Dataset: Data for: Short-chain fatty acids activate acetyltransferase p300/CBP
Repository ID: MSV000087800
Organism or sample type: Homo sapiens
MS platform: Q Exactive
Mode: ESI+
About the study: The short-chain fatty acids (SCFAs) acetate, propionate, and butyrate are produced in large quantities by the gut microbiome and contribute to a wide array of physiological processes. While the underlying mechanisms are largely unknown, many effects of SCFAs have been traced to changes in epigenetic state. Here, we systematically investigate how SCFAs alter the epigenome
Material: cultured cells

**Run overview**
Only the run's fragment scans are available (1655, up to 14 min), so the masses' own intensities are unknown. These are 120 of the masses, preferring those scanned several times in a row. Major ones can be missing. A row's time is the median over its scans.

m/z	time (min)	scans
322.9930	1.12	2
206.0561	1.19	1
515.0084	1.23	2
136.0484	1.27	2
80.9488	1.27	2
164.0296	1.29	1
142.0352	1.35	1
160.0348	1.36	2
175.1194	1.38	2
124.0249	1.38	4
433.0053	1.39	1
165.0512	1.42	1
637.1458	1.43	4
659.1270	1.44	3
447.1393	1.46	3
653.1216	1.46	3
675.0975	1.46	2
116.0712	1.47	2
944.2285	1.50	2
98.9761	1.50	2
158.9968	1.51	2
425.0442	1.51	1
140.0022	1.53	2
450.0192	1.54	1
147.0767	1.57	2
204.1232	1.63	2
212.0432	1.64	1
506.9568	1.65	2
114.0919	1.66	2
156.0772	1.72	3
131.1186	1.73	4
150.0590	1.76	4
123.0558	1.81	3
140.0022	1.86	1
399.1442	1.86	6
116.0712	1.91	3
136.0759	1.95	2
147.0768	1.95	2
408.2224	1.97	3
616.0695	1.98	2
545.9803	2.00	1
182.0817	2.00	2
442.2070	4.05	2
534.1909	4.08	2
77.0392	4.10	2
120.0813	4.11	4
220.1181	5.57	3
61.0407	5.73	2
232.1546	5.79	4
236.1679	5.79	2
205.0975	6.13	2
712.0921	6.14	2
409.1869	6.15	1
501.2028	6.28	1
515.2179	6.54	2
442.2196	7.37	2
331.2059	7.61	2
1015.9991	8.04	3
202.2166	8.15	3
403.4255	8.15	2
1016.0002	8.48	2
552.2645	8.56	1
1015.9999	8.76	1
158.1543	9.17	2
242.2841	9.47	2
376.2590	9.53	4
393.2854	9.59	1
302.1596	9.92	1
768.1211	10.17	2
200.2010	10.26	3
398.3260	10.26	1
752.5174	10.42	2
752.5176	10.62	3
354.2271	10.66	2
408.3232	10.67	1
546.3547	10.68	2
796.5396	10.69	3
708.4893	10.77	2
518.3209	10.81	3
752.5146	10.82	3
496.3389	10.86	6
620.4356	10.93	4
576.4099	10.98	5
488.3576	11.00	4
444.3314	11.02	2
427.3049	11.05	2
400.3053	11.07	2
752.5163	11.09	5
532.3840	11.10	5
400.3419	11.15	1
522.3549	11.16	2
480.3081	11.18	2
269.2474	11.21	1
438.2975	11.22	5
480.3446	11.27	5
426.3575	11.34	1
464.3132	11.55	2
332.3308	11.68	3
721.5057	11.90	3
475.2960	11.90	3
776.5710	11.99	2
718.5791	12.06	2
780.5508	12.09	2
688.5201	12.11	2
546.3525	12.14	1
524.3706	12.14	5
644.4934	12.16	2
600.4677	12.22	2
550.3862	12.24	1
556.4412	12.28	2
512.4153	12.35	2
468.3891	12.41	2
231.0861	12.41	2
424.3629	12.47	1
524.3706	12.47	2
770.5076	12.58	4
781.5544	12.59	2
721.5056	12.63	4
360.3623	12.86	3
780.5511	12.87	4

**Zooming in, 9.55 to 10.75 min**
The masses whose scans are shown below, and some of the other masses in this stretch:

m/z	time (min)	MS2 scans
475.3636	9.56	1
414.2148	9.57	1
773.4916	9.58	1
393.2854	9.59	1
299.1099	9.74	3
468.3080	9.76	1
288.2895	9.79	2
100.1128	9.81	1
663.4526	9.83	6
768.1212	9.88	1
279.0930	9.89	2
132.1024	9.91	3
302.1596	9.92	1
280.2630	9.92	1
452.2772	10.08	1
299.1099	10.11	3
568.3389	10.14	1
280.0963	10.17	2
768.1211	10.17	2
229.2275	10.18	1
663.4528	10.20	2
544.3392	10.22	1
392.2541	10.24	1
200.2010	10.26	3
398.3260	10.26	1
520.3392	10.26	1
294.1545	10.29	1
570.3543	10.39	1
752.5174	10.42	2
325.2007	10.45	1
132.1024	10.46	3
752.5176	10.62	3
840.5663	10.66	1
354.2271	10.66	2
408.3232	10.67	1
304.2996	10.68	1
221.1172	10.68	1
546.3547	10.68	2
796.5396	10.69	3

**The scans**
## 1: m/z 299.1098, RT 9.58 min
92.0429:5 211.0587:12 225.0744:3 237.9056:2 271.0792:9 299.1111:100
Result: [M+Na]+ of C12H20O7, probably Triethyl citrate, CCOC(=O)CC(O)(CC(=O)OCC)C(=O)OCC.
Possible structures for C12H20O7 [M+Na]+ (probability):
  Triethyl citrate, CCOC(=O)CC(O)(CC(=O)OCC)C(=O)OCC, p=0.70
  something else, p=0.30
Assigned peaks:
  299.1111 C12H20NaO7+ (precursor)
  271.0792 C10H16NaO7+ (loss of C2H4)
  225.0744 C9H14NaO5+ (loss of C3H6O2)
  211.0587 C8H12NaO5+ (loss of C4H8O2)

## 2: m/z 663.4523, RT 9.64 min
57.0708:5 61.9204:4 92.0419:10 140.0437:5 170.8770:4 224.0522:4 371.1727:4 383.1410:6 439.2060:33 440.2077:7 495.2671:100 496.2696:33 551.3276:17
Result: [M+H]+ of C42H63O4P, probably Tris(2,4-di-tert-butylphenyl)phosphate, CC(C)(C)c1ccc(OP(=O)(Oc2ccc(C(C)(C)C)cc2C(C)(C)C)Oc2ccc(C(C)(C)C)cc2C(C)(C)C)c(C(C)(C)C)c1.
Possible structures for C42H63O4P [M+H]+ (probability):
  Tris(2,4-di-tert-butylphenyl)phosphate, CC(C)(C)c1ccc(OP(=O)(Oc2ccc(C(C)(C)C)cc2C(C)(C)C)Oc2ccc(C(C)(C)C)cc2C(C)(C)C)c(C(C)(C)C)c1, p=0.80
  something else, p=0.20
Assigned peaks:
  495.2671 C30H40O4P+
  439.2060 C26H32O4P+
  383.1410 C22H24O4P+
  57.0708 C4H9+ from *C(C)(C)C

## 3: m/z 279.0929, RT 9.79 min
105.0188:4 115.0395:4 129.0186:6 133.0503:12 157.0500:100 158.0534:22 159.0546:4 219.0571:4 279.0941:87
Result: Tentative composition C18H16OP+. Much of the strong signal is not assigned to this ion.

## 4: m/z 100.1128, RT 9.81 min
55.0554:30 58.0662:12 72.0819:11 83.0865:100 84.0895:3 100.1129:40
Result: [M+H]+ of C6H13N, probably Cyclohexylamine, NC1CCCCC1.
Possible structures for C6H13N [M+H]+ (probability):
  Cyclohexylamine, NC1CCCCC1, p=0.71
  something else, p=0.29
Assigned peaks:
  100.1129 C6H14N+ (precursor)
  83.0865 C6H11+ (loss of NH3)
  72.0819 C4H10N+ (loss of C2H4)
  58.0662 C3H8N+ (loss of C3H6)
  55.0554 C4H7+ (loss of C2H7N)

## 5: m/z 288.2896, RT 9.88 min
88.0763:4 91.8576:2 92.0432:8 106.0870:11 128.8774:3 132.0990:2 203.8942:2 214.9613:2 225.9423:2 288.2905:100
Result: Composition C17H38NO2+; not identified further.

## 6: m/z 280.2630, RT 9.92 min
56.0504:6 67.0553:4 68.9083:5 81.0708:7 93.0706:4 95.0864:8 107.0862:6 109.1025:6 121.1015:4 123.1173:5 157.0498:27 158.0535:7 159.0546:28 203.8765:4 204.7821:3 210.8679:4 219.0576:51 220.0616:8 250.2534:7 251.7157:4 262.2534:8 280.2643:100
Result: Tentative composition C18H34NO+. This ion alone may not settle the call.

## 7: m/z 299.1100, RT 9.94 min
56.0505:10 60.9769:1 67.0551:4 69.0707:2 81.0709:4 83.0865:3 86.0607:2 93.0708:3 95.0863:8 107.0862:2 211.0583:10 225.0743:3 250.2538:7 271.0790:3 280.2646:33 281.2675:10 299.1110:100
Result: Composition C12H20NaO7+; not identified further.

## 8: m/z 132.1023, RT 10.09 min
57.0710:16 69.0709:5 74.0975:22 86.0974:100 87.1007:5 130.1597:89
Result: Tentatively Leucine, CC(C)CC(N)C(=O)O or a related isomer (C6H13NO2, [M+H]+).
Assigned peaks:
  86.0974 C5H12N+ (loss of CH2O2)
  74.0975 C4H12N+ (loss of C2H2O2)
  69.0709 C5H9+ (loss of CH5NO2)
  57.0710 C4H9+ (loss of C2H5NO2)

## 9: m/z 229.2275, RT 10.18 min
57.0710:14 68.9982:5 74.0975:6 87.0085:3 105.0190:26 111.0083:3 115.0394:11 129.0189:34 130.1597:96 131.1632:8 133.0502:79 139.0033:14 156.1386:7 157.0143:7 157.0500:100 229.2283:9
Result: C13H29N2O+; most likely C13H28N2O as [M+H]+. No structure assigned. Much of the strong signal is not assigned to this ion.

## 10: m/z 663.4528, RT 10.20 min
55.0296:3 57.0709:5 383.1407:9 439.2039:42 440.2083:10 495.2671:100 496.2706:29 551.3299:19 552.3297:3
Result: [M+H]+ of C42H63O4P, probably Tris(2,4-di-tert-butylphenyl)phosphate, CC(C)(C)c1ccc(OP(=O)(Oc2ccc(C(C)(C)C)cc2C(C)(C)C)Oc2ccc(C(C)(C)C)cc2C(C)(C)C)c(C(C)(C)C)c1.
Possible structures for C42H63O4P [M+H]+ (probability):
  Tris(2,4-di-tert-butylphenyl)phosphate, CC(C)(C)c1ccc(OP(=O)(Oc2ccc(C(C)(C)C)cc2C(C)(C)C)Oc2ccc(C(C)(C)C)cc2C(C)(C)C)c(C(C)(C)C)c1, p=0.81
  something else, p=0.19
Assigned peaks:
  551.3299 C34H48O4P+
  495.2671 C30H40O4P+
  439.2039 C26H32O4P+
  383.1407 C22H24O4P+
  57.0709 C4H9+ from *C(C)(C)C

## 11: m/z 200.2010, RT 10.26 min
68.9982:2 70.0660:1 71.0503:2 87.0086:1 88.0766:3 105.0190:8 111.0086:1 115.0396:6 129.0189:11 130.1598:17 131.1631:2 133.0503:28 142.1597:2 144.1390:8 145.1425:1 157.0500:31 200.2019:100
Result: C12H26NO+; most likely C12H25NO as [M+H]+. No structure assigned.

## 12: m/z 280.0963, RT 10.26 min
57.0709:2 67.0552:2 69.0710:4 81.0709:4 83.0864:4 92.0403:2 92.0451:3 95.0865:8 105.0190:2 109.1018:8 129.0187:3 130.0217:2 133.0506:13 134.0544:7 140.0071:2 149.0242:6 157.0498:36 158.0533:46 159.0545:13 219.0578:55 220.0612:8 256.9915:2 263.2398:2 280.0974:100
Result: Low-mass fragments fit 109.1018 C8H13+, 95.0865 C7H11+, 83.0864 C6H11+, 81.0709 C6H9+, 69.0710 C5H9+.

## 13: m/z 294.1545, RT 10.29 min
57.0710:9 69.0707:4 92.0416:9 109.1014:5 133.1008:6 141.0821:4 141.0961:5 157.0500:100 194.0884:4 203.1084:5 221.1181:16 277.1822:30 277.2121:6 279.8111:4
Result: Likely Triethyl citrate, CCOC(=O)CC(O)(CC(=O)OCC)C(=O)OCC or a close isomer (C12H20O7, [M+NH4]+). Class: Carboxylic acids and derivatives.
Possible structures for C12H20O7 [M+NH4]+ (probability):
  Triethyl citrate, CCOC(=O)CC(O)(CC(=O)OCC)C(=O)OCC, p=0.48
  something else, p=0.52
Assigned peaks:
  157.0500 C7H9O4+
  109.1014 C8H13+
  57.0710 C4H9+

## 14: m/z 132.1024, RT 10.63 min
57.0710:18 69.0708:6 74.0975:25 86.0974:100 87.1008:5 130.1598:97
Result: Tentatively Leucine, CC(C)CC(N)C(=O)O or a related isomer (C6H13NO2, [M+H]+). Class: Carboxylic acids and derivatives.
Assigned peaks:
  86.0974 C5H12N+ (loss of CH2O2)
  74.0975 C4H12N+ (loss of C2H2O2)
  69.0708 C5H9+ (loss of CH5NO2)
  57.0710 C4H9+ (loss of C2H5NO2)

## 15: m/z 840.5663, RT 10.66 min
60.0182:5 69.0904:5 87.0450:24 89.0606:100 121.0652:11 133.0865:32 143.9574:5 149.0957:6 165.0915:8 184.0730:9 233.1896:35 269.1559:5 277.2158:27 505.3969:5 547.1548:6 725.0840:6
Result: [M+NH4]+ of C42H78O15, probably Triton X-100.14, CC(C)(C)CC(C)(C)c1ccc(OCCOCCOCCOCCOCCOCCOCCOCCOCCOCCOCCOCCOCCOCCO)cc1.
Possible structures for C42H78O15 [M+NH4]+ (probability):
  Triton X-100.14, CC(C)(C)CC(C)(C)c1ccc(OCCOCCOCCOCCOCCOCCOCCOCCOCCOCCOCCOCCOCCOCCO)cc1, p=0.73
  CCCCCCCCc1ccc(OCCOCCOCCOCCOCCOCCOCCOCCOCCOCCOCCOCCOCCOCCO)cc1, p=0.03
  something else, p=0.24
Assigned peaks:
  269.1559 C18H21O2+
  165.0915 C10H13O2+
  133.0865 C6H13O3+ from *CCOCCOCCO
  121.0652 C8H9O+
  89.0606 C4H9O2+ from *CCOCCO
  87.0450 C4H7O2+

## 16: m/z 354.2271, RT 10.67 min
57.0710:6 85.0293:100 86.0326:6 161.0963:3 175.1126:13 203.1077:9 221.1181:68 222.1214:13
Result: Candidate ion formulas, none certain: C19H32NO5+, score 0.79. Assuming C19H32NO5+: assigned ions: 221.1181 C13H17O3+, 175.1126 C12H15O+, 85.0293 C4H5O2+, 57.0710 C4H9+.

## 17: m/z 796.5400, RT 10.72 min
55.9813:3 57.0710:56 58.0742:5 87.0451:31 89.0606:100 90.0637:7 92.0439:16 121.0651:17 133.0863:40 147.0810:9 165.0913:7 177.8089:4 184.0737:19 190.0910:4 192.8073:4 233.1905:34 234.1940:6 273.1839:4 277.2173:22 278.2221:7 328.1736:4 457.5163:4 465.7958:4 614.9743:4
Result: C40H78NO14+; most likely C40H74O14 as [M+NH4]+. No structure assigned.
Possible structures for C40H74O14 [M+NH4]+ (probability):
  Triton X-100.13, CC(C)(C)CC(C)(C)c1ccc(OCCOCCOCCOCCOCCOCCOCCOCCOCCOCCOCCOCCOCCO)cc1, p=0.49
  CCCCCCCCc1ccc(OCCOCCOCCOCCOCCOCCOCCOCCOCCOCCOCCOCCOCCO)cc1, p=0.20
  something else, p=0.31
Assigned peaks:
  277.2173 C18H29O2+
  233.1905 C16H25O+
  165.0913 C10H13O2+
  147.0810 C10H11O+
  133.0863 C6H13O3+
  121.0651 C8H9O+
  89.0606 C4H9O2+
  87.0451 C4H7O2+
  57.0710 C4H9+

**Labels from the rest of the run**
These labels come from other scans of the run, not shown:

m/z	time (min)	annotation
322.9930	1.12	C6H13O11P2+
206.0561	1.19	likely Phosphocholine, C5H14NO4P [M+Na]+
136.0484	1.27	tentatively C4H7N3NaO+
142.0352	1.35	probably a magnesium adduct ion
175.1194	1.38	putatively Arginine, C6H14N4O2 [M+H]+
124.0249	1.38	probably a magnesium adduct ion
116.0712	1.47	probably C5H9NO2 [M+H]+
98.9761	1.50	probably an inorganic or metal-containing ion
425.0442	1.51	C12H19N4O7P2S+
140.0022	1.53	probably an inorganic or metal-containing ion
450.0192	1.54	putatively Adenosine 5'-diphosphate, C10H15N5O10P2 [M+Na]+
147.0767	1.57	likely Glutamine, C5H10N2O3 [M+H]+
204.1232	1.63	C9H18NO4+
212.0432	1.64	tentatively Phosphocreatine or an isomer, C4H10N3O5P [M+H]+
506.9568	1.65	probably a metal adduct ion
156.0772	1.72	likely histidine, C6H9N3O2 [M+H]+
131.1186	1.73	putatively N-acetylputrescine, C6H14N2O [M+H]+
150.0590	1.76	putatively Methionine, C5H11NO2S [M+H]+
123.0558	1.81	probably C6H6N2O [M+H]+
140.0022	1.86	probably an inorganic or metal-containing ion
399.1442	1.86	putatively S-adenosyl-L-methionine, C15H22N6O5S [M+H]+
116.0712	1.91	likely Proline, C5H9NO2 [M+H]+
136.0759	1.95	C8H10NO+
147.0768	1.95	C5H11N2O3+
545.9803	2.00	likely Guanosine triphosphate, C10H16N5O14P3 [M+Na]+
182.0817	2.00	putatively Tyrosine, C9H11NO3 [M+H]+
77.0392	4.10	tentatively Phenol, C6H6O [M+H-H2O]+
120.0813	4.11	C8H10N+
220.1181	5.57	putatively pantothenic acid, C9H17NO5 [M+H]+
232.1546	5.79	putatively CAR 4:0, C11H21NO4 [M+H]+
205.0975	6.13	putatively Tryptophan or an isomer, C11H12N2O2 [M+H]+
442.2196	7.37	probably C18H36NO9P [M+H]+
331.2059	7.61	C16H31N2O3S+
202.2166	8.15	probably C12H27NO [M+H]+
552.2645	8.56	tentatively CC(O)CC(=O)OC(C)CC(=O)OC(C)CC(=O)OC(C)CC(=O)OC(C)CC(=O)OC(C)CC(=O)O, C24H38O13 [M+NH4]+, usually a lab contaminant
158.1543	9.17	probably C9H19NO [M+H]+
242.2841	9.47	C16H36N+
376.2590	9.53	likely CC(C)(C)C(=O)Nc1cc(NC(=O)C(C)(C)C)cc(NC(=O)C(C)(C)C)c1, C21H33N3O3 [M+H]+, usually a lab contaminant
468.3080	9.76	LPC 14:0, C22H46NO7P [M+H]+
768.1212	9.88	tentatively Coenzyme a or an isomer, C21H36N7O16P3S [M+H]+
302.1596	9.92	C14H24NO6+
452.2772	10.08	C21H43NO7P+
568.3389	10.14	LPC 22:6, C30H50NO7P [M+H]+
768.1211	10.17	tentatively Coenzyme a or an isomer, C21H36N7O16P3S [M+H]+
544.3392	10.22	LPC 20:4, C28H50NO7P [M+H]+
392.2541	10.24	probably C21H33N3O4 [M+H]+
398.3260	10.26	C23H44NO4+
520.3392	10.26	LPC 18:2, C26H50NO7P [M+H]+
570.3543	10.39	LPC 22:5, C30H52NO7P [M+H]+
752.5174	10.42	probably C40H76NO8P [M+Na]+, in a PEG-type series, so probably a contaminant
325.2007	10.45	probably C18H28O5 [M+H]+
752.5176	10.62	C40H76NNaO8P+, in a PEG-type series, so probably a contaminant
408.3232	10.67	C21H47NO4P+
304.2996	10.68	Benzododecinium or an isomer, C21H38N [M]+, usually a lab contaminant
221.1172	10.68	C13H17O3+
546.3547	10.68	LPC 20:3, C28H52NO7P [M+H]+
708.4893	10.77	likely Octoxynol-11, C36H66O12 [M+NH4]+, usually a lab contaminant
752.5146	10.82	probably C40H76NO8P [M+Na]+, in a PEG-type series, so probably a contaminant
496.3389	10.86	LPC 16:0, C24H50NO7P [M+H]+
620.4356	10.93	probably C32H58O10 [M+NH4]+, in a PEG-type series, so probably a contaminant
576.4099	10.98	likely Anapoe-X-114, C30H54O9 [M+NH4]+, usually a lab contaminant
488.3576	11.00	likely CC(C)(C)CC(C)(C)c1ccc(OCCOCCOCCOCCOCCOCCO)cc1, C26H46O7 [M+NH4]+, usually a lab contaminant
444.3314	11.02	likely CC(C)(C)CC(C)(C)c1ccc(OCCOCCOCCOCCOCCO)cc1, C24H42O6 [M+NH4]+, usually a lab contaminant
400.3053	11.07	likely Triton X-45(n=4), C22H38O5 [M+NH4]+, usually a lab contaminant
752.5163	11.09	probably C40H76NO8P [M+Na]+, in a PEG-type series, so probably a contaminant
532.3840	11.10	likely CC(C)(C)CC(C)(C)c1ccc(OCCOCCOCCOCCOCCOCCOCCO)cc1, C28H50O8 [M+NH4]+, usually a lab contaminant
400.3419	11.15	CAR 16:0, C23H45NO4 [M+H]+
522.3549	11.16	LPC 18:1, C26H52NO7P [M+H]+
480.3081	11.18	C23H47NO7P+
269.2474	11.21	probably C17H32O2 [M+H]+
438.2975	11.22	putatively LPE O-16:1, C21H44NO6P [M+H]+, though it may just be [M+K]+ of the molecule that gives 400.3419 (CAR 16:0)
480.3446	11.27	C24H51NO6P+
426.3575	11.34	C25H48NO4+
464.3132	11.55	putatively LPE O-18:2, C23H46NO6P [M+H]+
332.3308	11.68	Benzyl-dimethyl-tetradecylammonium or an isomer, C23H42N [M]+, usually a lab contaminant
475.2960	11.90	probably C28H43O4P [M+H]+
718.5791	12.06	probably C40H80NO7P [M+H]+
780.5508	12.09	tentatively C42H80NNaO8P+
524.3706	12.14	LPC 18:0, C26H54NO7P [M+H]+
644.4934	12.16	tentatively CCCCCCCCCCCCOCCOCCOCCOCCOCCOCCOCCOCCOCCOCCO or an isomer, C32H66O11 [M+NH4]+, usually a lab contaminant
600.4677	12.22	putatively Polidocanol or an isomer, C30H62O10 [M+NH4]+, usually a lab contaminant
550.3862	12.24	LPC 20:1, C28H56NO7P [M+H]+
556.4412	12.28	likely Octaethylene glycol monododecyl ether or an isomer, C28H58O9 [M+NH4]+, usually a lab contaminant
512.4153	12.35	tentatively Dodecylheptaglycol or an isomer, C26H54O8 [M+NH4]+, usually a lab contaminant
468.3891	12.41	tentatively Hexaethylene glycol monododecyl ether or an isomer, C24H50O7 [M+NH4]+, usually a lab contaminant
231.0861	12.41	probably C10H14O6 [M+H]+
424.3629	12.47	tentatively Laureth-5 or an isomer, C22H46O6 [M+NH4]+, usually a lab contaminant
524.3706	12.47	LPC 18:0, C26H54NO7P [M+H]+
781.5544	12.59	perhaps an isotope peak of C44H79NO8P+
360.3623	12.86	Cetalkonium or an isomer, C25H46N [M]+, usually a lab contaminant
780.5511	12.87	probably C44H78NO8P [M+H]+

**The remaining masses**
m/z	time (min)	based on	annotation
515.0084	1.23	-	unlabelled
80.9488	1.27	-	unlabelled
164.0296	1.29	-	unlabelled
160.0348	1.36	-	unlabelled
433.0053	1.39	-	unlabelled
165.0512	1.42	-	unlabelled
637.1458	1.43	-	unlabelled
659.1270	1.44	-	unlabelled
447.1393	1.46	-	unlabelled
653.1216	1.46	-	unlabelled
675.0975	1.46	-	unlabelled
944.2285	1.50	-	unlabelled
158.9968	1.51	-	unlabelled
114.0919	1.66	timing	probably [M+H-NH3]+ of the molecule that gives 131.1186 (putatively N-acetylputrescine)
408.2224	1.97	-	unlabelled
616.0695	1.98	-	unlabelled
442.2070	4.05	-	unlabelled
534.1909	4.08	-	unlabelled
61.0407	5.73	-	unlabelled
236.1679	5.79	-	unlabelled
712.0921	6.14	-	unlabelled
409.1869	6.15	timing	probably [2M+H]+ of the molecule that gives 205.0975 (putatively Tryptophan or an isomer)
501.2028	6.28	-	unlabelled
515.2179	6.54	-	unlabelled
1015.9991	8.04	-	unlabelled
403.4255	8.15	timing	probably [2M+H]+ of the molecule that gives 202.2166 (C12H27NO)
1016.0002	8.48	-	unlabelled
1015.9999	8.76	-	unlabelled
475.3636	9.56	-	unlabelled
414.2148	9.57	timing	probably [M+K]+ of the molecule that gives 376.2590 (C21H33N3O3), usually a lab contaminant
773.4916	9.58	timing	probably [2M+Na]+ of the molecule that gives 376.2590 (C21H33N3O3), usually a lab contaminant
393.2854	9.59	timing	probably [M+NH4]+ of the molecule that gives 376.2590 (C21H33N3O3), usually a lab contaminant
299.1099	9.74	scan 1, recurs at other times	likely Triethyl citrate, C12H20O7 [M+Na]+, usually a lab contaminant (perhaps background, or a peak's tail)
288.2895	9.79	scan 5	probably C17H38NO2+
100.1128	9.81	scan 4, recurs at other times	likely Cyclohexylamine, C6H13N [M+H]+, usually a lab contaminant (perhaps background, or a peak's tail)
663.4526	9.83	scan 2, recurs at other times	likely Tris(2,4-di-tert-butylphenyl)phosphate, C42H63O4P [M+H]+, usually a lab contaminant (perhaps background, or a peak's tail)
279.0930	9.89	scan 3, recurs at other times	tentatively C18H16OP+ (the spectrum may be mixed) (perhaps background, or a peak's tail)
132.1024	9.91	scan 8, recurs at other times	tentatively Leucine or an isomer, C6H13NO2 [M+H]+ (perhaps background, or a peak's tail)
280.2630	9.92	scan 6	tentatively C18H34NO+
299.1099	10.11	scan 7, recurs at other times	probably C12H20NaO7+ (perhaps background, or a peak's tail)
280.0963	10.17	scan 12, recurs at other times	unlabelled (perhaps background, or a peak's tail)
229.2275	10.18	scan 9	probably C13H28N2O [M+H]+ (the spectrum may be mixed)
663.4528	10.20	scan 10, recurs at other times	likely Tris(2,4-di-tert-butylphenyl)phosphate, C42H63O4P [M+H]+, usually a lab contaminant (perhaps background, or a peak's tail)
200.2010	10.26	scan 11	probably C12H25NO [M+H]+
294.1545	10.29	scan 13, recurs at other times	likely Triethyl citrate or an isomer, C12H20O7 [M+NH4]+, usually a lab contaminant (perhaps background, or a peak's tail)
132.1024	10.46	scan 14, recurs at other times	tentatively Leucine or an isomer, C6H13NO2 [M+H]+ (perhaps background, or a peak's tail)
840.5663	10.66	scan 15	likely Triton X-100.14, C42H78O15 [M+NH4]+, usually a lab contaminant
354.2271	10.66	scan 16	unlabelled
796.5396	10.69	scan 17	probably C40H74O14 [M+NH4]+, in a PEG-type series, so probably a contaminant
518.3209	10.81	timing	probably [M+Na]+ of the molecule that gives 496.3389 (LPC 16:0)
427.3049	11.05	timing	probably [M+H]+ of the molecule that gives 444.3314 (likely CC(C)(C)CC(C)(C)c1ccc(OCCOCCOCCOCCOCCO)cc1), usually a lab contaminant
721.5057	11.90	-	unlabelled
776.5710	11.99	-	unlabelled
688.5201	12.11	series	probably an ethoxylated polymer, in a series with steps of C2H4O
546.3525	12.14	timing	probably [M+Na]+ of the molecule that gives 524.3706 (LPC 18:0)
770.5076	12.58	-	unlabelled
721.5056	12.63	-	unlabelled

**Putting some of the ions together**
- At 1.73 min, 2 masses probably come from one molecule, putatively N-acetylputrescine (C6H14N2O): 131.1186 [M+H]+ and 114.0919 [M+H-NH3]+.
- At 6.13 min, 2 masses probably come from one molecule, putatively Tryptophan or an isomer (C11H12N2O2): 205.0975 [M+H]+ and 409.1869 [2M+H]+.
- At 8.15 min, 2 masses probably come from one molecule, C12H27NO: 202.2166 [M+H]+ and 403.4255 [2M+H]+.
- At 9.53 min, 4 masses probably come from one molecule, likely CC(C)(C)C(=O)Nc1cc(NC(=O)C(C)(C)C)cc(NC(=O)C(C)(C)C)c1 (C21H33N3O3), usually a lab contaminant: 376.2590 [M+H]+, 393.2854 [M+NH4]+, 414.2148 [M+K]+ and 773.4916 [2M+Na]+.
- At 10.86 min, 2 masses probably come from one molecule, LPC 16:0 (C24H50NO7P): 496.3389 [M+H]+ and 518.3209 [M+Na]+.
- At 11.02 min, 2 masses probably come from one molecule, likely CC(C)(C)CC(C)(C)c1ccc(OCCOCCOCCOCCOCCO)cc1 (C24H42O6), usually a lab contaminant: 444.3314 [M+NH4]+ and 427.3049 [M+H]+.
- At 12.14 min, 2 masses probably come from one molecule, LPC 18:0 (C26H54NO7P): 524.3706 [M+H]+ and 546.3525 [M+Na]+.